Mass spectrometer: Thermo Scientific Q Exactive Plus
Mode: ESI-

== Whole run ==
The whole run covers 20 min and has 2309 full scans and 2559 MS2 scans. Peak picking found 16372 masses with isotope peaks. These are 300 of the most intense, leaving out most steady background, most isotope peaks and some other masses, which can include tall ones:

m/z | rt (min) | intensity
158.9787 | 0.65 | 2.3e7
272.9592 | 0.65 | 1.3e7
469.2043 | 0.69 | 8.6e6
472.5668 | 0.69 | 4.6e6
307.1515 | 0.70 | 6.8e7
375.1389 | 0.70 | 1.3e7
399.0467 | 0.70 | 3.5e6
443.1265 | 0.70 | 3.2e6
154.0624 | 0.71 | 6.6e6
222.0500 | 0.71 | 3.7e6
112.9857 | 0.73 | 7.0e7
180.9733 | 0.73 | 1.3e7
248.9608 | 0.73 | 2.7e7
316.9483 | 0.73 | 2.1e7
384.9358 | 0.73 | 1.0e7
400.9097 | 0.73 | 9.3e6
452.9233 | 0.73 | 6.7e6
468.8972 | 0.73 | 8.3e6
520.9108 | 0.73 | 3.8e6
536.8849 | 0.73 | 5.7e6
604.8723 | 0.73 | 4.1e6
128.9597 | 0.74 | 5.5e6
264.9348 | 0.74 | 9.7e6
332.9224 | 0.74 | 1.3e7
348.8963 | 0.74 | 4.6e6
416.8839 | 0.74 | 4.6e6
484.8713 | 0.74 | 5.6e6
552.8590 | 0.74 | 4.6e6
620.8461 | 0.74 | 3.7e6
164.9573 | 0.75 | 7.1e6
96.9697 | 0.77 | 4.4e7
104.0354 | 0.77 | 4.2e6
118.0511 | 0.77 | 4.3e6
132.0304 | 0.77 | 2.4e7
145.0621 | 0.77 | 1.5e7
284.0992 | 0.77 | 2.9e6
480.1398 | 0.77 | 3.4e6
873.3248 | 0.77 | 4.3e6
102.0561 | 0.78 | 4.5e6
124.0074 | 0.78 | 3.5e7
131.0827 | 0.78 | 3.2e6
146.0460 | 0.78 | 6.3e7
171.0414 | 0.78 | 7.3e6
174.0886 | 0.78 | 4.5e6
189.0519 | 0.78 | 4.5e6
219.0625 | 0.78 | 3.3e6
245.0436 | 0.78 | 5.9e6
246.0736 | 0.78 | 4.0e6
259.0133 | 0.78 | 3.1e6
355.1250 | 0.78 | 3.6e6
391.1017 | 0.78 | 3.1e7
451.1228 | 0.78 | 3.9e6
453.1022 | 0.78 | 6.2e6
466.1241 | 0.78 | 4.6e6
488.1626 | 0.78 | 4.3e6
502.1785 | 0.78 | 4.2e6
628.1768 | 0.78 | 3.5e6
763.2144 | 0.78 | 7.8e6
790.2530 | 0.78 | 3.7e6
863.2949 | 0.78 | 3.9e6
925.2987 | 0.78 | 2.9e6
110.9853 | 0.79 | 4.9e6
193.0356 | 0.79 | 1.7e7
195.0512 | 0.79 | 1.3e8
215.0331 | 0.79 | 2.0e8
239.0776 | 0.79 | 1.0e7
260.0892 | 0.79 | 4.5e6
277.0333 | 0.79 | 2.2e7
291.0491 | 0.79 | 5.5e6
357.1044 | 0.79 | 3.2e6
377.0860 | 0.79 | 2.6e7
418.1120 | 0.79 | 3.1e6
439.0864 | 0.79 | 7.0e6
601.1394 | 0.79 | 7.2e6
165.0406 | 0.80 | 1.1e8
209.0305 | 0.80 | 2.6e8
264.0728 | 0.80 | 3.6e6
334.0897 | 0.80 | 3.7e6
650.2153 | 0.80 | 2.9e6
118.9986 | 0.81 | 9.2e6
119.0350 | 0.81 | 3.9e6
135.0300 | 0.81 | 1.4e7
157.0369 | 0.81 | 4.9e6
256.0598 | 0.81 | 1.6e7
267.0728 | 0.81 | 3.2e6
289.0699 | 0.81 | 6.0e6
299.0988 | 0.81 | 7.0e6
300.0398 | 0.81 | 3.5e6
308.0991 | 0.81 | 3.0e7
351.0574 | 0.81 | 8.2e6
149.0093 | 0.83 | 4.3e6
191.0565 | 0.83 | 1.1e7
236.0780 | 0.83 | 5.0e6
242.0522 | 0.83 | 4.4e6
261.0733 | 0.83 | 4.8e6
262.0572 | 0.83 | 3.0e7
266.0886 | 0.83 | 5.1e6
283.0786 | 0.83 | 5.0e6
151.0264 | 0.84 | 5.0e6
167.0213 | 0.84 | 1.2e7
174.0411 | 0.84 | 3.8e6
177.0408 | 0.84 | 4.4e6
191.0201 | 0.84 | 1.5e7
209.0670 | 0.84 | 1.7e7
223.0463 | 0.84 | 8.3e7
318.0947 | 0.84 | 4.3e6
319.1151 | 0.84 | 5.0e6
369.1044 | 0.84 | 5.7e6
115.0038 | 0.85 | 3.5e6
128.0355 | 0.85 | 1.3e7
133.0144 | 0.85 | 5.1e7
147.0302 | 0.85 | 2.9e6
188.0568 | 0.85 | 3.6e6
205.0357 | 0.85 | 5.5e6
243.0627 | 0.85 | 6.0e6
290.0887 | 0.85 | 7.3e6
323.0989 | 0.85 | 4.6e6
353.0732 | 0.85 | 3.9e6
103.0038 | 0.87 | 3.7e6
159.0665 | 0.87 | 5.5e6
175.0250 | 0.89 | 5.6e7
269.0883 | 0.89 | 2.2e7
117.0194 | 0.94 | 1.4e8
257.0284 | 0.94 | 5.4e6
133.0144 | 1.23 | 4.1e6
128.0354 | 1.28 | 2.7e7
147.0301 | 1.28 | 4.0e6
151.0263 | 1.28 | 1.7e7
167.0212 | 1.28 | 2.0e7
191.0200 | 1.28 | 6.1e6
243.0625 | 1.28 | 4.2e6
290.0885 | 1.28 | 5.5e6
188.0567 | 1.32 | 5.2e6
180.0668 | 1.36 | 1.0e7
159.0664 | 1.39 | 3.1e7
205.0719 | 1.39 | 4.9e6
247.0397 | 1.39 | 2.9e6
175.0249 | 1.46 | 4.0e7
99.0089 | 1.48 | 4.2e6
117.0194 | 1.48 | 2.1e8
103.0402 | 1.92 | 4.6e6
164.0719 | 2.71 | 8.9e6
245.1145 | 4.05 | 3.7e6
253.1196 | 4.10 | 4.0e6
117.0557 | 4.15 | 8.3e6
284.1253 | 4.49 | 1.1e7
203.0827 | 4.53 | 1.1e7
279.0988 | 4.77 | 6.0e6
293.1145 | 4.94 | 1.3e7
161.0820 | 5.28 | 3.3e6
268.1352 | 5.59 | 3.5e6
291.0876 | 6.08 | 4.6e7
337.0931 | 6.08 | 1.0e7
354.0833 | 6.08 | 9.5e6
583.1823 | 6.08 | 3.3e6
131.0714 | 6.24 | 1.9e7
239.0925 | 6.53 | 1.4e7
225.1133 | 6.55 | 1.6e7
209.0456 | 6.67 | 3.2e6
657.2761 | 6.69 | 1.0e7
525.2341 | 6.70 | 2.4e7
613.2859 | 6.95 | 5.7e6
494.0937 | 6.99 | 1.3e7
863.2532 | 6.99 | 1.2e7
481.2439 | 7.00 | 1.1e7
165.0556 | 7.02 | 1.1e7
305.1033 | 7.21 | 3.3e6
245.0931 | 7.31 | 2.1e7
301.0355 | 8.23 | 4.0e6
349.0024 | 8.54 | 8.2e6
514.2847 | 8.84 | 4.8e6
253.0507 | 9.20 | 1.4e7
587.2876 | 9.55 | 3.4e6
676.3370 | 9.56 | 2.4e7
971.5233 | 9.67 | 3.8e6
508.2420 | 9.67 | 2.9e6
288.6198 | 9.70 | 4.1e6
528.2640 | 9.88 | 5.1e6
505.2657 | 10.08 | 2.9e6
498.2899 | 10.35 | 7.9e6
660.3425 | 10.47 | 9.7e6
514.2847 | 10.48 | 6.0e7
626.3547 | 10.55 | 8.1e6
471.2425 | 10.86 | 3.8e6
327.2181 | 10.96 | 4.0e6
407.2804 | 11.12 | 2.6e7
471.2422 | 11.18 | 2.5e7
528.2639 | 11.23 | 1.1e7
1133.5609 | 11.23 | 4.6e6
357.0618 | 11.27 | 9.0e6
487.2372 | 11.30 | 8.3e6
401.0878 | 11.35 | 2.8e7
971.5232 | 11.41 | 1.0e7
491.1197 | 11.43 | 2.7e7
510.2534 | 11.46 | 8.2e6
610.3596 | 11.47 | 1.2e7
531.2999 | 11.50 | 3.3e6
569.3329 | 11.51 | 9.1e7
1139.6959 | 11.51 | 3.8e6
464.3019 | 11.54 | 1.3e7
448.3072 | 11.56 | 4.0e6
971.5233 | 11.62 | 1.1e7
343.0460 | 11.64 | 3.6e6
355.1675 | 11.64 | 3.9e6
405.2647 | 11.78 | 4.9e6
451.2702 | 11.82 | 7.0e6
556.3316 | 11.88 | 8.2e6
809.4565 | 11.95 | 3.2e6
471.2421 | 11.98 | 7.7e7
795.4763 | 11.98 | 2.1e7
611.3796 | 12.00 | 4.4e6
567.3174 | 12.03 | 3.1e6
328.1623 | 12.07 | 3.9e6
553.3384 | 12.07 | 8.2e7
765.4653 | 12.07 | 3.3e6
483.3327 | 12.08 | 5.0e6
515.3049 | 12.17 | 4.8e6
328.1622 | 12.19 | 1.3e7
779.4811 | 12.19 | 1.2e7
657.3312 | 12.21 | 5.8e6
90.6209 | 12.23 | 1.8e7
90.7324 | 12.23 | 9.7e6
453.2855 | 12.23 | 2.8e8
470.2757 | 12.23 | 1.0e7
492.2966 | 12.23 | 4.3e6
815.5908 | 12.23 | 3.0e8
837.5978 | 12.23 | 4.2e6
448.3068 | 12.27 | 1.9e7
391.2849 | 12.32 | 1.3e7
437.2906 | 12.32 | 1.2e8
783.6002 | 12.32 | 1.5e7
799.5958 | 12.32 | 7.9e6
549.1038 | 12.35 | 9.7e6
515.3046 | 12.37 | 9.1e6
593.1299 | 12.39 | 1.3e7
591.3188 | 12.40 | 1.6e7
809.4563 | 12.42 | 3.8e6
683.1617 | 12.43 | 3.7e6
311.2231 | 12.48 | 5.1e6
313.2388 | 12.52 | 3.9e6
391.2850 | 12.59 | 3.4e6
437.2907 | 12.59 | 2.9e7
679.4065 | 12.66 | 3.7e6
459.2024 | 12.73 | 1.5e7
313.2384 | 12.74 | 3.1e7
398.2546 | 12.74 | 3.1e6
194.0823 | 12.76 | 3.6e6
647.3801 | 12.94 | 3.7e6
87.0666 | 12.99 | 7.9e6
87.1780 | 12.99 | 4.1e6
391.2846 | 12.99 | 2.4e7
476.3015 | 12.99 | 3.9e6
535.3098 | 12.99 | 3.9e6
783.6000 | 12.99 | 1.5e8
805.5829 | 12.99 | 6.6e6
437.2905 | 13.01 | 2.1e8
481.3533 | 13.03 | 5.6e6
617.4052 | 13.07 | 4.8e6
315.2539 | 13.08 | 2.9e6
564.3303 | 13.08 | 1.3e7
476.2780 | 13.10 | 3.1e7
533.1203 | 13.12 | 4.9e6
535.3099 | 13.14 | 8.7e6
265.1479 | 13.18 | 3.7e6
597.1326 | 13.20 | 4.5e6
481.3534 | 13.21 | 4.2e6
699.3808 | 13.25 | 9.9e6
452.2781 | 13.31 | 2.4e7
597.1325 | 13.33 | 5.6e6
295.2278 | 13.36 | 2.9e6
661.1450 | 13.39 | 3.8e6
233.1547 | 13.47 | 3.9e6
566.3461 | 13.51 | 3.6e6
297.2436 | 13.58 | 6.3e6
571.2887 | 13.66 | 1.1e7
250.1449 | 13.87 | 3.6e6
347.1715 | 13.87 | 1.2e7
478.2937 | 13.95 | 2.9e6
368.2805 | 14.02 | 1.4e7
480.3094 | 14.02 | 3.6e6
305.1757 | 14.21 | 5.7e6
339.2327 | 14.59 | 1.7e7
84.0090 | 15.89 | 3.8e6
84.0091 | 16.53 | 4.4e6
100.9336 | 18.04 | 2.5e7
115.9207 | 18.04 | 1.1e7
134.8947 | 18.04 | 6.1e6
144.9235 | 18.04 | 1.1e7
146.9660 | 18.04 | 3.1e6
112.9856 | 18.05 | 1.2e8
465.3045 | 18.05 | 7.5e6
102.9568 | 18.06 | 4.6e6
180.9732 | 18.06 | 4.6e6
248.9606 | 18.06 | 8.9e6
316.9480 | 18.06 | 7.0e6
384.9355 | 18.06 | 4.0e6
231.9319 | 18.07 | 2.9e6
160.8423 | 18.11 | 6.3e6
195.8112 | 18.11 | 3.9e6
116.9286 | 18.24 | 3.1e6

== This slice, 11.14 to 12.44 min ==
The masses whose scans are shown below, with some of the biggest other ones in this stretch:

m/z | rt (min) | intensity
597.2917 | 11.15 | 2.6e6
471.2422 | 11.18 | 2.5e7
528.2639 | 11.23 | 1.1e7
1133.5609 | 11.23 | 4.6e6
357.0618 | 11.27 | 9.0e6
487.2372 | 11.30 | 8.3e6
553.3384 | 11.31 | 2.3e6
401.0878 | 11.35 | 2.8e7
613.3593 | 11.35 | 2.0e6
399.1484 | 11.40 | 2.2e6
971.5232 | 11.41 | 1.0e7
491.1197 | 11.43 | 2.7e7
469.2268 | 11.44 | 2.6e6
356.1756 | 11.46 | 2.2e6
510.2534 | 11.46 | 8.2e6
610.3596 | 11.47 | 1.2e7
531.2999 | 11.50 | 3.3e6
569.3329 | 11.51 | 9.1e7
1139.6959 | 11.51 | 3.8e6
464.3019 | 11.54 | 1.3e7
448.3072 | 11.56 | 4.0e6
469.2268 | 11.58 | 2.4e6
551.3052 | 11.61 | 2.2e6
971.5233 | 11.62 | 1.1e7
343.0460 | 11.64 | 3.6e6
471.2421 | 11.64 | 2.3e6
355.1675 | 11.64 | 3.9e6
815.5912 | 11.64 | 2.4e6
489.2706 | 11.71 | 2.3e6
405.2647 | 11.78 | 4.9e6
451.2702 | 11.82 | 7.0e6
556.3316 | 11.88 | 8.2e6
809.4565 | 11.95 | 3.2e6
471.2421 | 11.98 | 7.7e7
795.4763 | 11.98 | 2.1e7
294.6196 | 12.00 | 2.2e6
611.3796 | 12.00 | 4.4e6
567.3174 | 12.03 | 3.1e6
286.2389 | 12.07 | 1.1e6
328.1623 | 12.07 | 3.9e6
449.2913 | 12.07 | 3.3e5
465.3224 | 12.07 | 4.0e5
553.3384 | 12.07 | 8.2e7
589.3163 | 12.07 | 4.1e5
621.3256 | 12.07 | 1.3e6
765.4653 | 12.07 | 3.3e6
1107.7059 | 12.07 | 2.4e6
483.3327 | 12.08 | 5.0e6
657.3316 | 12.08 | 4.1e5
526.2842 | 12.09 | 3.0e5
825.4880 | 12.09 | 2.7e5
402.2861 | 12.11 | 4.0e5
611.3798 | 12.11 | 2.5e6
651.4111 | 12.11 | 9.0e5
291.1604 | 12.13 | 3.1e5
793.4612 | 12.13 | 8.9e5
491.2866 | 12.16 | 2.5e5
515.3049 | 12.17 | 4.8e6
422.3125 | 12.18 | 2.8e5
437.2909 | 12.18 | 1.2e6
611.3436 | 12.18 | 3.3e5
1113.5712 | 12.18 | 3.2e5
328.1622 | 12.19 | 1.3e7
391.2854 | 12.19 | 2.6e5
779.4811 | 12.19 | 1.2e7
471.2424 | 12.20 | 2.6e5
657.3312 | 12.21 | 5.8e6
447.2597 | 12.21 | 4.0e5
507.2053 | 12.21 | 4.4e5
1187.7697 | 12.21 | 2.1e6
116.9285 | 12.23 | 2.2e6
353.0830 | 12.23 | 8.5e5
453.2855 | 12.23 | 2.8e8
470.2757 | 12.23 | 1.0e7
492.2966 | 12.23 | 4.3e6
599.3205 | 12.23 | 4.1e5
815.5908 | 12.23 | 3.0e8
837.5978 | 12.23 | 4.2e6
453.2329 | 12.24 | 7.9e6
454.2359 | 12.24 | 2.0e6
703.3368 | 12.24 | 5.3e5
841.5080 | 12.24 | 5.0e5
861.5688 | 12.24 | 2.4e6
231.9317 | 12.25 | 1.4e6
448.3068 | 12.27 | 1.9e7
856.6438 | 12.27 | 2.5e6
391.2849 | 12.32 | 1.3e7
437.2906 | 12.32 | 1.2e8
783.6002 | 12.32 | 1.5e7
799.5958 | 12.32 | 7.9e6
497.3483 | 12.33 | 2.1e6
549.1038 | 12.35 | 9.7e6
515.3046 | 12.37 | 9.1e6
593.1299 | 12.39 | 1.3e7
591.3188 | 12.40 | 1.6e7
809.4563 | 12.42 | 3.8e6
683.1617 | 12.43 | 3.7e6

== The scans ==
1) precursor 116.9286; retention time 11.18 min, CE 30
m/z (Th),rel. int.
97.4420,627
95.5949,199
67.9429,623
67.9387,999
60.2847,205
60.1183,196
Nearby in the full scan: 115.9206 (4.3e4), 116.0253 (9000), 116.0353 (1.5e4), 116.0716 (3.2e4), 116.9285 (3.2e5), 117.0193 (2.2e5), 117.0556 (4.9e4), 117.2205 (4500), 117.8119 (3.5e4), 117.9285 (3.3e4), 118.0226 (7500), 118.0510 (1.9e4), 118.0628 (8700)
Reads as inorganic or metal-containing ion. This scan alone may not settle the call. Estimated probability 0.76.

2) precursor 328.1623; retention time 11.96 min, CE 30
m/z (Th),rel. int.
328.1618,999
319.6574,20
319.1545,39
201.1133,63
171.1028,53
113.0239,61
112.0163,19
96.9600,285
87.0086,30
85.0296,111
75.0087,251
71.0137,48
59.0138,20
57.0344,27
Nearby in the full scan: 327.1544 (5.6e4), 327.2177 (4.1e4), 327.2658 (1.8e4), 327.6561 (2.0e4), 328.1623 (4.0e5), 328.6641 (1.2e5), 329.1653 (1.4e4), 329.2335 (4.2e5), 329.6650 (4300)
No confident formula. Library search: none.

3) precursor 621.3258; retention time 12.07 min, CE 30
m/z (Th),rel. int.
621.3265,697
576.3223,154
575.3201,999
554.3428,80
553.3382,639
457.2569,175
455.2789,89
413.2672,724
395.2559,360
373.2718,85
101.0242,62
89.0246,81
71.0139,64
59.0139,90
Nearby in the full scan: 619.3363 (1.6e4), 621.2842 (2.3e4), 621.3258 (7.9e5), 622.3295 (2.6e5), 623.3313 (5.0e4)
Composition C31H50NaO11-; not identified further. This ion alone may not settle the call. Estimated probability 0.95.
Assigned peaks: 59.0139 C2H3O2-; 71.0139 C3H3O2-; 89.0246 C3H5O3-; 101.0242 C4H5O3-; 373.2718 C22H38NaO3-; 395.2559 C24H36NaO3-; 413.2672 C24H38NaO4-; 457.2569 C25H38NaO6-; 553.3382 C30H49O9- loss of CHNaO2; 575.3201 C30H48NaO9- loss of CH2O2; 621.3265 precursor

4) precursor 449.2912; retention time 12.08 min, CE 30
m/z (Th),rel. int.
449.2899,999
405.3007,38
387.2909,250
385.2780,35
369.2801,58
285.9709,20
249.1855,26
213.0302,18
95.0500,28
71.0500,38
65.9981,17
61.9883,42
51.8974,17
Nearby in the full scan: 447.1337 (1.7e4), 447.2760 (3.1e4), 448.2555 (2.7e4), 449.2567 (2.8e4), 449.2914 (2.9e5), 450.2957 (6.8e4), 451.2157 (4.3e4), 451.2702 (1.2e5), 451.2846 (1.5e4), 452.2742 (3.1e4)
Composition C26H41O6-; not identified further. Estimated probability 1.00. Class: Steroids and steroid derivatives.
Assigned peaks: 71.0500 C4H7O-; 95.0500 C6H7O-; 249.1855 C16H25O2-; 369.2801 C25H37O2- loss of CH4O4; 387.2909 C25H39O3- loss of CH2O3; 405.3007 C25H41O4- loss of CO2; 449.2899 precursor

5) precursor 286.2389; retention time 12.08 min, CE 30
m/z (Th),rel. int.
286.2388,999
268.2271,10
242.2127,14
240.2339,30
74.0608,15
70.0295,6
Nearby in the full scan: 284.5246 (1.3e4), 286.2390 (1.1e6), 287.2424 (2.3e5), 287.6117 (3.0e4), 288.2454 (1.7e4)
Composition C16H32NO3-; not identified further. Estimated probability 1.00. Class: Carboxylic acids and derivatives.
Assigned peaks: 70.0295 C3H4NO-; 74.0608 C3H8NO-; 240.2339 C15H30NO- loss of CH2O2; 242.2127 C14H28NO2- loss of C2H4O; 268.2271 C16H30NO2- loss of H2O; 286.2388 precursor

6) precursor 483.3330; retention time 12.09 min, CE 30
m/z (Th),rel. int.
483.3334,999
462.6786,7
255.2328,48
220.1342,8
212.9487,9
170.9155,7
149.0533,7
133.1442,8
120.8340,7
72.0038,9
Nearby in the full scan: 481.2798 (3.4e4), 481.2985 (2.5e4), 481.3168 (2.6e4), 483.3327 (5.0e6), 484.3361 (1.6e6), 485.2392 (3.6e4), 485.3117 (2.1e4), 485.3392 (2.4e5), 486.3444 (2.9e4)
Best ion formula, uncertain: C27H47O7-.

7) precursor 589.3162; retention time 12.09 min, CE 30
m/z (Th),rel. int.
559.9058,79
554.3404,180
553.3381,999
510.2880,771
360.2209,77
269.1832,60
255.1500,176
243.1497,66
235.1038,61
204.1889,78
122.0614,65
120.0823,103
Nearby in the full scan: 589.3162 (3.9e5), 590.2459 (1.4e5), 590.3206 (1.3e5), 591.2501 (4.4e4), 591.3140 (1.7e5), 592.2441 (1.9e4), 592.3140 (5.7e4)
Precursor loses HCl to 553.3381. No confident formula. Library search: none.

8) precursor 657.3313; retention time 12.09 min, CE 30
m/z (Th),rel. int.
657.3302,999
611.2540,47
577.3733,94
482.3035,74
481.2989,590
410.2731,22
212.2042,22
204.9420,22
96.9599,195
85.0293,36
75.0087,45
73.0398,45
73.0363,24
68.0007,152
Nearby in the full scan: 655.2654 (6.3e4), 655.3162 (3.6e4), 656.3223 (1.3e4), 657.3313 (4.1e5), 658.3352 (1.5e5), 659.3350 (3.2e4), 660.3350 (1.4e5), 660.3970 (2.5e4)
Ion C33H53O11S-, likely [M-H]- of C33H54O11S; structure open. Estimated probability 0.79. Class: Steroids and steroid derivatives.
Candidates for C33H54O11S [M-H]-, with the chance of each: 0.13 CC(C)CCCC(C)C1CCC2C3CC(OS(=O)(=O)O)C4CC(OC5OC(C(=O)O)C(O)C(O)C5O)CCC4(C)C3=CCC12C (in silico); 0.03 CC(C)C(CCC(C)C1CCC2C3CC=C4CC(OS(=O)(=O)O)CCC4(C)C3CCC12C)OC1OC(C(=O)O)C(O)C(O)C1O; 0.84 other
Assigned peaks: 75.0087 C2H3O3-; 85.0293 C4H5O2-; 96.9599 HO4S-; 481.2989 C27H45O5S-; 577.3733 C33H53O8- loss of SO3; 657.3302 precursor

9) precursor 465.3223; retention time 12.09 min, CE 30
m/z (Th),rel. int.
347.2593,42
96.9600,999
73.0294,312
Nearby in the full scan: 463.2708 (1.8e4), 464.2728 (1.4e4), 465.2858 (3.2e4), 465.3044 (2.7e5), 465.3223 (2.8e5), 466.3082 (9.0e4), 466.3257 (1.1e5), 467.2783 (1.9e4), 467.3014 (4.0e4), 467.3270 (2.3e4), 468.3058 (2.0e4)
Best ion formula, uncertain: C27H45O6-. The spectrum may be mixed.

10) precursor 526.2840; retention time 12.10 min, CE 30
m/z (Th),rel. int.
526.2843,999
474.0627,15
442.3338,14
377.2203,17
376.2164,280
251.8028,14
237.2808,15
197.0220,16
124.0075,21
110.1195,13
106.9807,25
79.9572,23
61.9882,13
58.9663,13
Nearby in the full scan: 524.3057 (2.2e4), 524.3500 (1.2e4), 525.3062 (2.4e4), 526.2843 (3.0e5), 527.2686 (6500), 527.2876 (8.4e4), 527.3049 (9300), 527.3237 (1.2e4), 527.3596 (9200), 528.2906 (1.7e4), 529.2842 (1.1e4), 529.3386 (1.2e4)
Ranked ion formulas (unconfirmed): C27H44NO7S-, score 0.15. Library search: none.

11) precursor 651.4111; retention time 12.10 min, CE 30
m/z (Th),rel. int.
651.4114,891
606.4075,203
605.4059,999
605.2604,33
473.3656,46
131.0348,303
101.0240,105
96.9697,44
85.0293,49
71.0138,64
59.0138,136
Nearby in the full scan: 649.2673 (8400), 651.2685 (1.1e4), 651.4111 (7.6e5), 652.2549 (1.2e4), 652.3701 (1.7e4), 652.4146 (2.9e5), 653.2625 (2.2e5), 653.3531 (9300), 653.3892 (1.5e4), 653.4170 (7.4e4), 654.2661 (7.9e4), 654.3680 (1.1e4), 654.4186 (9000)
Composition C36H59O10-; not identified further. Estimated probability 1.00. Class: Prenol lipids.
Assigned peaks: 59.0138 C2H3O2-; 71.0138 C3H3O2-; 85.0293 C4H5O2-; 101.0240 C4H5O3-; 131.0348 C5H7O4-; 605.4059 C35H57O8- loss of CH2O2; 651.4114 precursor

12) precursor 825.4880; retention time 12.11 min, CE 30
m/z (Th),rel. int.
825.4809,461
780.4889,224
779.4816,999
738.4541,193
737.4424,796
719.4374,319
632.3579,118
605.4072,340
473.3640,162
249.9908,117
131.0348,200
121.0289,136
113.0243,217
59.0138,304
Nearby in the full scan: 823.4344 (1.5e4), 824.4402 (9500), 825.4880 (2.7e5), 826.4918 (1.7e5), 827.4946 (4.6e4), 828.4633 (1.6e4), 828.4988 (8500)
Precursor loses CH2O2 to 779.4816. No confident formula. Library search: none.

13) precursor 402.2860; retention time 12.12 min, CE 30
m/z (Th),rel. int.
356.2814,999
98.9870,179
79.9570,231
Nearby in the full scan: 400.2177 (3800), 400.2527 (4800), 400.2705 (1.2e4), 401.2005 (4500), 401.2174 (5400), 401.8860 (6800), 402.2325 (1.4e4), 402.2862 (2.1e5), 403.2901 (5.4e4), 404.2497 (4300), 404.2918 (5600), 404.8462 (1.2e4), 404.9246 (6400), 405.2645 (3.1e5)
Best ion formula, uncertain: C21H40NO6-. Estimated probability 0.68.
Assigned peaks: 356.2814 C20H38NO4- loss of CH2O2

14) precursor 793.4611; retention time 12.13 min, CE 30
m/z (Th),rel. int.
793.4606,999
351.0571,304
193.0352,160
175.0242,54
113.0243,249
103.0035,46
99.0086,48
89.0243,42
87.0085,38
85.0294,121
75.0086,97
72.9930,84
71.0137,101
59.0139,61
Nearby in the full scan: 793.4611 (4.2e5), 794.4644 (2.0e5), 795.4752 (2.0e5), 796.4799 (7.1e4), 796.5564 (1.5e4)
No confident formula. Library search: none.

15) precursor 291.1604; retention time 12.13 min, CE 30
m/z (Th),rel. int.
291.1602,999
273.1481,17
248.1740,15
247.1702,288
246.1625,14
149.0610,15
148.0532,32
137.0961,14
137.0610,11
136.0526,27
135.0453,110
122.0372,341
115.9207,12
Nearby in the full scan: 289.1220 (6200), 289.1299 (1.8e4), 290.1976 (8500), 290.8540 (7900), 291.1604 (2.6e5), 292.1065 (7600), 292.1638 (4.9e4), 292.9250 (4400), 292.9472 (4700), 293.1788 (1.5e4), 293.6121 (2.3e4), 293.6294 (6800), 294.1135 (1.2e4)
Ion C17H23O4-, likely [M-H]- of C17H24O4; structure open. Estimated probability 0.99.
Candidates for C17H24O4 [M-H]-, with the chance of each: 0.49 Cc1cc(O)cc2c1OC(C)(CCCC(C)C(=O)O)CC2; 0.04 CCC(CC1(C)CCc2cc(O)c(C)c(C)c2O1)C(=O)O; 0.47 other
Assigned peaks: 122.0372 C7H6O2-•; 135.0453 C8H7O2-; 149.0610 C9H9O2-; 247.1702 C16H23O2- loss of CO2; 291.1602 precursor

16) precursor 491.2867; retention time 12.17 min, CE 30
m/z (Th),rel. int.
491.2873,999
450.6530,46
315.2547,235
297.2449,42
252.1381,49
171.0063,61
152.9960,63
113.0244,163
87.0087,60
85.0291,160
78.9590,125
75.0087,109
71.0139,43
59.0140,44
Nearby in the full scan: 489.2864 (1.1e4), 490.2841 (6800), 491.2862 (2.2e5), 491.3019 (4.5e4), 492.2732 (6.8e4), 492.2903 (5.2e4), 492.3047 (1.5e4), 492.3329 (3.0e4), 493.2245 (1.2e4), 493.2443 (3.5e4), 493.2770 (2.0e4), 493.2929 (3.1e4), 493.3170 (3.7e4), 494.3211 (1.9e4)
Best ion formula, uncertain: C24H43O10-. Estimated probability 0.74.
Assigned peaks: 59.0140 C2H3O2-; 71.0139 C3H3O2-; 75.0087 C2H3O3-; 85.0291 C4H5O2-; 87.0087 C3H3O3-; 113.0244 C5H5O3-; 315.2547 C18H35O4-; 491.2873 precursor

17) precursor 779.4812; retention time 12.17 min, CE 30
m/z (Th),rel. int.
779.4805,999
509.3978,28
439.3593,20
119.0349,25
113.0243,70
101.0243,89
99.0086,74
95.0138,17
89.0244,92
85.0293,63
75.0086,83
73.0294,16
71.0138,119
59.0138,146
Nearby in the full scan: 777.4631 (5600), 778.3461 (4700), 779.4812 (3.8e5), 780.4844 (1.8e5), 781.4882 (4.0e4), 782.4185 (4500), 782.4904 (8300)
No confident formula. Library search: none.

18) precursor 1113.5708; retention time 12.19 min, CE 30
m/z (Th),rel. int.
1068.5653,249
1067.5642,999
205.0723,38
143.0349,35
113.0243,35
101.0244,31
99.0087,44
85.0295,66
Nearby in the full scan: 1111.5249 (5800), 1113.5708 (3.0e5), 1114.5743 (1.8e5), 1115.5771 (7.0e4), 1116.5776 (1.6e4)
Best ion formula, uncertain: C52H89O25-. Estimated probability 0.78.
Assigned peaks: 85.0295 C4H5O2-; 99.0087 C4H3O3-; 1067.5642 C51H87O23- loss of CH2O2

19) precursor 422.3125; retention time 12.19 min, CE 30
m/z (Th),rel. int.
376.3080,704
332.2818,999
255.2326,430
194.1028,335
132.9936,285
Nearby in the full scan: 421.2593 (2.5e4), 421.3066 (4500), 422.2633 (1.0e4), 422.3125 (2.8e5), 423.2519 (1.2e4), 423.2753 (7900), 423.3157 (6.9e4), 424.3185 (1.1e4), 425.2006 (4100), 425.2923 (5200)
Best ion formula, uncertain: C21H44NO7-.

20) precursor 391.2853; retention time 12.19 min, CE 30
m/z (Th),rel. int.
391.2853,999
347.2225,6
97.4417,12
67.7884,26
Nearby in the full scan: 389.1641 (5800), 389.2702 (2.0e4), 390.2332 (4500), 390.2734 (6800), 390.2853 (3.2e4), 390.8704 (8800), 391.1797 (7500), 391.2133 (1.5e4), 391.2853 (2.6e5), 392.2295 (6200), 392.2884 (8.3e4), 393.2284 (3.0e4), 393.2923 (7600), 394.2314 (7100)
Best ion formula, uncertain: C24H39O4-. This scan alone may not settle the call.

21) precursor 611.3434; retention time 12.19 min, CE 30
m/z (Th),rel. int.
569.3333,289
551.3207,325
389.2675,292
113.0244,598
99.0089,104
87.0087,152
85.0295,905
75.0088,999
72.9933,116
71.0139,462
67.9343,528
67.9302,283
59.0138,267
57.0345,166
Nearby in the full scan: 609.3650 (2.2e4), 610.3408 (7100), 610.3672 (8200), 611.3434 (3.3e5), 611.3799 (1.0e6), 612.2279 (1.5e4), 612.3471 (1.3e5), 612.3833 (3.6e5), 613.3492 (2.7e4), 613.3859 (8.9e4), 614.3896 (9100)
Precursor loses C2H4O2 to 551.3207. Ranked ion formulas (unconfirmed): C32H51O11-, score 0.49. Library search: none. The spectrum may be mixed.

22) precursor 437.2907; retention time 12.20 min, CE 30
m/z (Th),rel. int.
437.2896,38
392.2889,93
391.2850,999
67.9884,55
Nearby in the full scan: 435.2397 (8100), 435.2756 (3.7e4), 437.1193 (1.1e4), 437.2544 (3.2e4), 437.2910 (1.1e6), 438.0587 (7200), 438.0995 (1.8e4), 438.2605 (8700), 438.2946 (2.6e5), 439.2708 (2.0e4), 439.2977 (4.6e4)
Composition C25H41O6-; not identified further. Estimated probability 1.00. Class: Steroids and steroid derivatives.
Assigned peaks: 391.2850 C24H39O4- loss of CH2O2; 437.2896 precursor

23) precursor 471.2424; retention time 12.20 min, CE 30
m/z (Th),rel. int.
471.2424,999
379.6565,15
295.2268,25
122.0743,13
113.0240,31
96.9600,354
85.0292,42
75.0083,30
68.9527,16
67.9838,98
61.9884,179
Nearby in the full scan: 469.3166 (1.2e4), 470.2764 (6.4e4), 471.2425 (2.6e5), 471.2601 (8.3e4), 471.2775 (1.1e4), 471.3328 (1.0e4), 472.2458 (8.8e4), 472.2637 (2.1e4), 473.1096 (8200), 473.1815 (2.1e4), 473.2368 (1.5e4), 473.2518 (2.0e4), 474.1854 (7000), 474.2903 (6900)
Composition C24H39O7S-; not identified further. Estimated probability 0.99.
Assigned peaks: 75.0083 C2H3O3-; 85.0292 C4H5O2-; 96.9600 HO4S-; 113.0240 C5H5O3-; 295.2268 C18H31O3-; 471.2424 precursor

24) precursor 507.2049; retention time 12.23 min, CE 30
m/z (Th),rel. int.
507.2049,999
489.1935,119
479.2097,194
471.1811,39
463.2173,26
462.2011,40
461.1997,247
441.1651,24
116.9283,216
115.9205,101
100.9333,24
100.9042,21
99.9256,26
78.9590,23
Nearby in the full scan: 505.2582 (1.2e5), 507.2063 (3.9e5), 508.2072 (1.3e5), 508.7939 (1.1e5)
Precursor loses H2O to 489.1935, CO to 479.2097, CH2O2 to 461.1997. No confident formula. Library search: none.

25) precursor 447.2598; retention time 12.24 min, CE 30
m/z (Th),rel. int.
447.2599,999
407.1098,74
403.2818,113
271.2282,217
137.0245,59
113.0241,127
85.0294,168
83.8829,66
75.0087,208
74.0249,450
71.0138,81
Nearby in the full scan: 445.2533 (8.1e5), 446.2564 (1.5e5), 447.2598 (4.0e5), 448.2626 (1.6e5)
Precursor loses C6H8O6 to 271.2282. No confident formula. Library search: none.

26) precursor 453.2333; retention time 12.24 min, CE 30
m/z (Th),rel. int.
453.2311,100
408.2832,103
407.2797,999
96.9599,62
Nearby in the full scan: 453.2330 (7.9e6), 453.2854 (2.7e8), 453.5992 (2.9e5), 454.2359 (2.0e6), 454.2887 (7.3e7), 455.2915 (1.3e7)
Best ion formula, uncertain: C24H37O6S-. This scan alone may not settle the call. Some main peaks are unassigned, so the spectrum may be mixed. The spectrum may be mixed.

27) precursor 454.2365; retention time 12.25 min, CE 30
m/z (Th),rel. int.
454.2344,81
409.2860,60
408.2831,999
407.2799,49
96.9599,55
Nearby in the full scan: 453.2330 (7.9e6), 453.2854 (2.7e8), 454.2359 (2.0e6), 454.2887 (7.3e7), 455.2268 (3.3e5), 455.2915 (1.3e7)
Best ion formula, uncertain: C24H37O6S-. The selected precursor is its M+1 isotope peak. The spectrum may be mixed.

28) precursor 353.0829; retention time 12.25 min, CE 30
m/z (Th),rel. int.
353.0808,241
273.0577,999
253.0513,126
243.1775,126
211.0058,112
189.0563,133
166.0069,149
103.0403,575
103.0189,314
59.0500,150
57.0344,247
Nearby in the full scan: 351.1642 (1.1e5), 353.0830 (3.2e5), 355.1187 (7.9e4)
No confident formula. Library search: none.

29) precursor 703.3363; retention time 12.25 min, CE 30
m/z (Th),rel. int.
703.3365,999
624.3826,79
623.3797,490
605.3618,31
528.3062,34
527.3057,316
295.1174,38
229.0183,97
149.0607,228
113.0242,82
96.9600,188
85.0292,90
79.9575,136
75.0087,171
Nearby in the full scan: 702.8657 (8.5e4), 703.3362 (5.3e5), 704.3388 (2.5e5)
Best ion formula, uncertain: C34H55O13S-. This ion alone may not settle the call. Estimated probability 0.56.
Assigned peaks: 75.0087 C2H3O3-; 85.0292 C4H5O2-; 96.9600 HO4S-; 113.0242 C5H5O3-; 149.0607 C9H9O2-; 229.0183 C9H9O5S-; 527.3057 C28H47O7S-; 623.3797 C34H55O10- loss of SO3; 703.3365 precursor

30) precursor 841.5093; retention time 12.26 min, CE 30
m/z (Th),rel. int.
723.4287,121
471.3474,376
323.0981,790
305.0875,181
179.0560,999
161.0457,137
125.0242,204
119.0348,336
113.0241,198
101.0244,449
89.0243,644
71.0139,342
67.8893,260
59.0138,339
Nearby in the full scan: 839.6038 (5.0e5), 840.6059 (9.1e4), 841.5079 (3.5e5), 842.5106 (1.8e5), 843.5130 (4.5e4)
No confident formula. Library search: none.

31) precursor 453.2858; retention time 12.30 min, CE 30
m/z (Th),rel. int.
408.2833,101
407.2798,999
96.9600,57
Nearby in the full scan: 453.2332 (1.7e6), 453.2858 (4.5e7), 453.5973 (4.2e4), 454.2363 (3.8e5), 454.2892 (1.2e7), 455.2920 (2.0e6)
Composition C25H41O7-; not identified further. Estimated probability 0.99.
Assigned peaks: 407.2798 C24H39O5- loss of CH2O2

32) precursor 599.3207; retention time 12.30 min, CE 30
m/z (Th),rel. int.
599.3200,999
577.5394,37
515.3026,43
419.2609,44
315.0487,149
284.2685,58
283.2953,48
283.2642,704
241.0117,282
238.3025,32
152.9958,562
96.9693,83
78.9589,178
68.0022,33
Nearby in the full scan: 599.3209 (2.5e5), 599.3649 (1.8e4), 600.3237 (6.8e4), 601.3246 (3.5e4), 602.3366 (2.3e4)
Fragments are those of a lysophosphatidylinositol. Mass fits LPI 18:0, C27H53O12P, as [M-H]-.
Assigned peaks: 78.9589 O3P-; 96.9693 H2O4P-; 152.9958 C3H6O5P-; 241.0117 C6H10O8P-; 283.2642 C18H35O2-; 315.0487 C9H16O10P-; 599.3200 precursor

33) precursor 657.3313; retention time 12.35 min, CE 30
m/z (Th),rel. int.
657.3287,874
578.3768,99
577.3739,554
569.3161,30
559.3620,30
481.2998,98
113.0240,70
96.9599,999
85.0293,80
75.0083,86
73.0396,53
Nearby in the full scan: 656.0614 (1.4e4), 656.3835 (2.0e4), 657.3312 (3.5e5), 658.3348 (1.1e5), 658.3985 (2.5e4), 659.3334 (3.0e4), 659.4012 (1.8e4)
Ion C33H53O11S-, likely [M-H]- of C33H54O11S; structure open. Estimated probability 0.97.
Candidates for C33H54O11S [M-H]-, with the chance of each: 0.13 CC(C)CCCC(C)C1CCC2C3CC(OS(=O)(=O)O)C4CC(OC5OC(C(=O)O)C(O)C(O)C5O)CCC4(C)C3=CCC12C (in silico); 0.11 CC(C)C(CCC(C)C1CCC2C3CC=C4CC(OS(=O)(=O)O)CCC4(C)C3CCC12C)OC1OC(C(=O)O)C(O)C(O)C1O; 0.76 other
Assigned peaks: 75.0083 C2H3O3-; 85.0293 C4H5O2-; 96.9599 HO4S-; 113.0240 C5H5O3-; 481.2998 C27H45O5S-; 577.3739 C33H53O8- loss of SO3; 657.3287 precursor

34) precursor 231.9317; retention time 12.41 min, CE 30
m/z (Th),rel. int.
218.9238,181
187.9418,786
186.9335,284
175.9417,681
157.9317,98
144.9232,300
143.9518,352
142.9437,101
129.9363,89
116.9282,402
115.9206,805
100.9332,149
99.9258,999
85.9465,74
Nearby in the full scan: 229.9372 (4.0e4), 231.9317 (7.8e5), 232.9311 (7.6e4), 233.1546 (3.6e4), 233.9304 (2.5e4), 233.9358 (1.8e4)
Reads as inorganic or metal-containing ion. Estimated probability 0.80.

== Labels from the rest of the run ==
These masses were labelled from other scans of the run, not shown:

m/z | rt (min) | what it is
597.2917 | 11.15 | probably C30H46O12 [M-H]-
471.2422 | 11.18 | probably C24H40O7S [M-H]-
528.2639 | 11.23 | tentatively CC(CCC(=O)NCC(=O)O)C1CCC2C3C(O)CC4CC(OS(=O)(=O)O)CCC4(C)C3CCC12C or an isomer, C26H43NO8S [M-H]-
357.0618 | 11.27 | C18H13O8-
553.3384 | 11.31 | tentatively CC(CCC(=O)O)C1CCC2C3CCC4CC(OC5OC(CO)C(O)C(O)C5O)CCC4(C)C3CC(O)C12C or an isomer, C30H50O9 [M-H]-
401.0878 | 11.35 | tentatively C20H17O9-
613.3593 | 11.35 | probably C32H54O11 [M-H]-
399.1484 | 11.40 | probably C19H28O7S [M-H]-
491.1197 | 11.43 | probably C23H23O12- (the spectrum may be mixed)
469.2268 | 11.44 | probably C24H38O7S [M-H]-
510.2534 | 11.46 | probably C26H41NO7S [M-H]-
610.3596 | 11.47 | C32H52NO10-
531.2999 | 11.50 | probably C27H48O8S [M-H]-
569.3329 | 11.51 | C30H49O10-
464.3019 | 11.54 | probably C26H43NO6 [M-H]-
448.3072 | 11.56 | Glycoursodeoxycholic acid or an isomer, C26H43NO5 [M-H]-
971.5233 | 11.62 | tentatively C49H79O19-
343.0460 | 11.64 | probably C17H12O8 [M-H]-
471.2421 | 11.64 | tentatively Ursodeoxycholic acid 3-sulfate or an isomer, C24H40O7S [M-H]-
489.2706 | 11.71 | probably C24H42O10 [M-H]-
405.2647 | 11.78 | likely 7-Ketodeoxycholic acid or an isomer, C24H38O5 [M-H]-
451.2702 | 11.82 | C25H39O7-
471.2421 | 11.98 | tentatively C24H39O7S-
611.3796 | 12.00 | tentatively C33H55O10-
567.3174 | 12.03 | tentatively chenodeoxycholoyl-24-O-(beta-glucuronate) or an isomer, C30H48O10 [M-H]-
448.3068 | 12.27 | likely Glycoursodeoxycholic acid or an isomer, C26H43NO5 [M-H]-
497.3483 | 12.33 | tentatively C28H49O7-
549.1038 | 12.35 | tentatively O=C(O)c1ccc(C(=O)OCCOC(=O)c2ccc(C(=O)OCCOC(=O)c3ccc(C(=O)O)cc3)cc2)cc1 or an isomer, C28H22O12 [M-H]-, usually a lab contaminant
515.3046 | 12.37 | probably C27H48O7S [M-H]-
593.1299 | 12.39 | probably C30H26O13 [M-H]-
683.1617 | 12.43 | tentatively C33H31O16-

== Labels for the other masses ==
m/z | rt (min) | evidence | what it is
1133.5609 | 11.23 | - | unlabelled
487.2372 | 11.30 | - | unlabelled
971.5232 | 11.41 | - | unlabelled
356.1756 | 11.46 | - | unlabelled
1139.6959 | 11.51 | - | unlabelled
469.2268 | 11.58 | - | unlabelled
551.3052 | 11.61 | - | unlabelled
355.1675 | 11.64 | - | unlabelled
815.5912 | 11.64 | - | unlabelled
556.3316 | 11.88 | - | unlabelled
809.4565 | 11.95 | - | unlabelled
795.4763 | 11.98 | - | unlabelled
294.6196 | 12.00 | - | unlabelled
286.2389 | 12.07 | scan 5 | C16H32NO3-
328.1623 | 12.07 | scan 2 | unlabelled
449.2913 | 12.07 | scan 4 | C26H41O6-
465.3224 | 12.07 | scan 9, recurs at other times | tentatively C27H45O6- (the spectrum may be mixed) (perhaps background, or a peak's tail)
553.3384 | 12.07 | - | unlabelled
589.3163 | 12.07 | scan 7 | unlabelled
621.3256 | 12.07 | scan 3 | probably C31H50NaO11-
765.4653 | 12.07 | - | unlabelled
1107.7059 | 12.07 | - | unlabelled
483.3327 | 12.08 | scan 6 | tentatively C27H47O7-
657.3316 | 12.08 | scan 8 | probably C33H54O11S [M-H]-
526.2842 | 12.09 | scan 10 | unlabelled
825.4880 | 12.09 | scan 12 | unlabelled
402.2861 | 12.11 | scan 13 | tentatively C21H40NO6-
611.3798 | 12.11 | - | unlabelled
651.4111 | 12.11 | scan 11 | C36H59O10-
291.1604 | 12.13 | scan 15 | probably C17H24O4 [M-H]-
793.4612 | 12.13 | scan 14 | unlabelled
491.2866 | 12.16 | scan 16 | tentatively C24H43O10-
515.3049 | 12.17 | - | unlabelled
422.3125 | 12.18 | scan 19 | tentatively C21H44NO7-
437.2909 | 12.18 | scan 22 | C25H41O6-
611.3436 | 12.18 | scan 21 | unlabelled
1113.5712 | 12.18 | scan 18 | tentatively C52H89O25-
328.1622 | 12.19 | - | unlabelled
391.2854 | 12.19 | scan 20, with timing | C24H39O4-, probably an in-source fragment of the molecule that gives 437.2909 (C25H41O6-)
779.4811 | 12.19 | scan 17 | unlabelled
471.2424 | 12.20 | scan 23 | C24H39O7S-
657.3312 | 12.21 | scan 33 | probably C33H54O11S [M-H]-
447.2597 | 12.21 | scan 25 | unlabelled
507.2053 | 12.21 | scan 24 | unlabelled
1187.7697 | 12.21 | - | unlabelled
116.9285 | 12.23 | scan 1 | probably an inorganic or metal-containing ion
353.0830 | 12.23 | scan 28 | unlabelled
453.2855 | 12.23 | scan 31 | C25H41O7-
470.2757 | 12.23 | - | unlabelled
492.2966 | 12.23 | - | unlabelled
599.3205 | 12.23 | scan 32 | LPI 18:0, C27H53O12P [M-H]-
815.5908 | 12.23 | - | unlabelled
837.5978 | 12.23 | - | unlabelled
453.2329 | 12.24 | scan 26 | tentatively C24H37O6S- (the spectrum may be mixed)
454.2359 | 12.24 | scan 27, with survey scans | probably an isotope peak of 453.2329
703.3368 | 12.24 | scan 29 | tentatively C34H55O13S-
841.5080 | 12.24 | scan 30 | unlabelled
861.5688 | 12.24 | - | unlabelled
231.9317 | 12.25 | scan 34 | probably an inorganic or metal-containing ion
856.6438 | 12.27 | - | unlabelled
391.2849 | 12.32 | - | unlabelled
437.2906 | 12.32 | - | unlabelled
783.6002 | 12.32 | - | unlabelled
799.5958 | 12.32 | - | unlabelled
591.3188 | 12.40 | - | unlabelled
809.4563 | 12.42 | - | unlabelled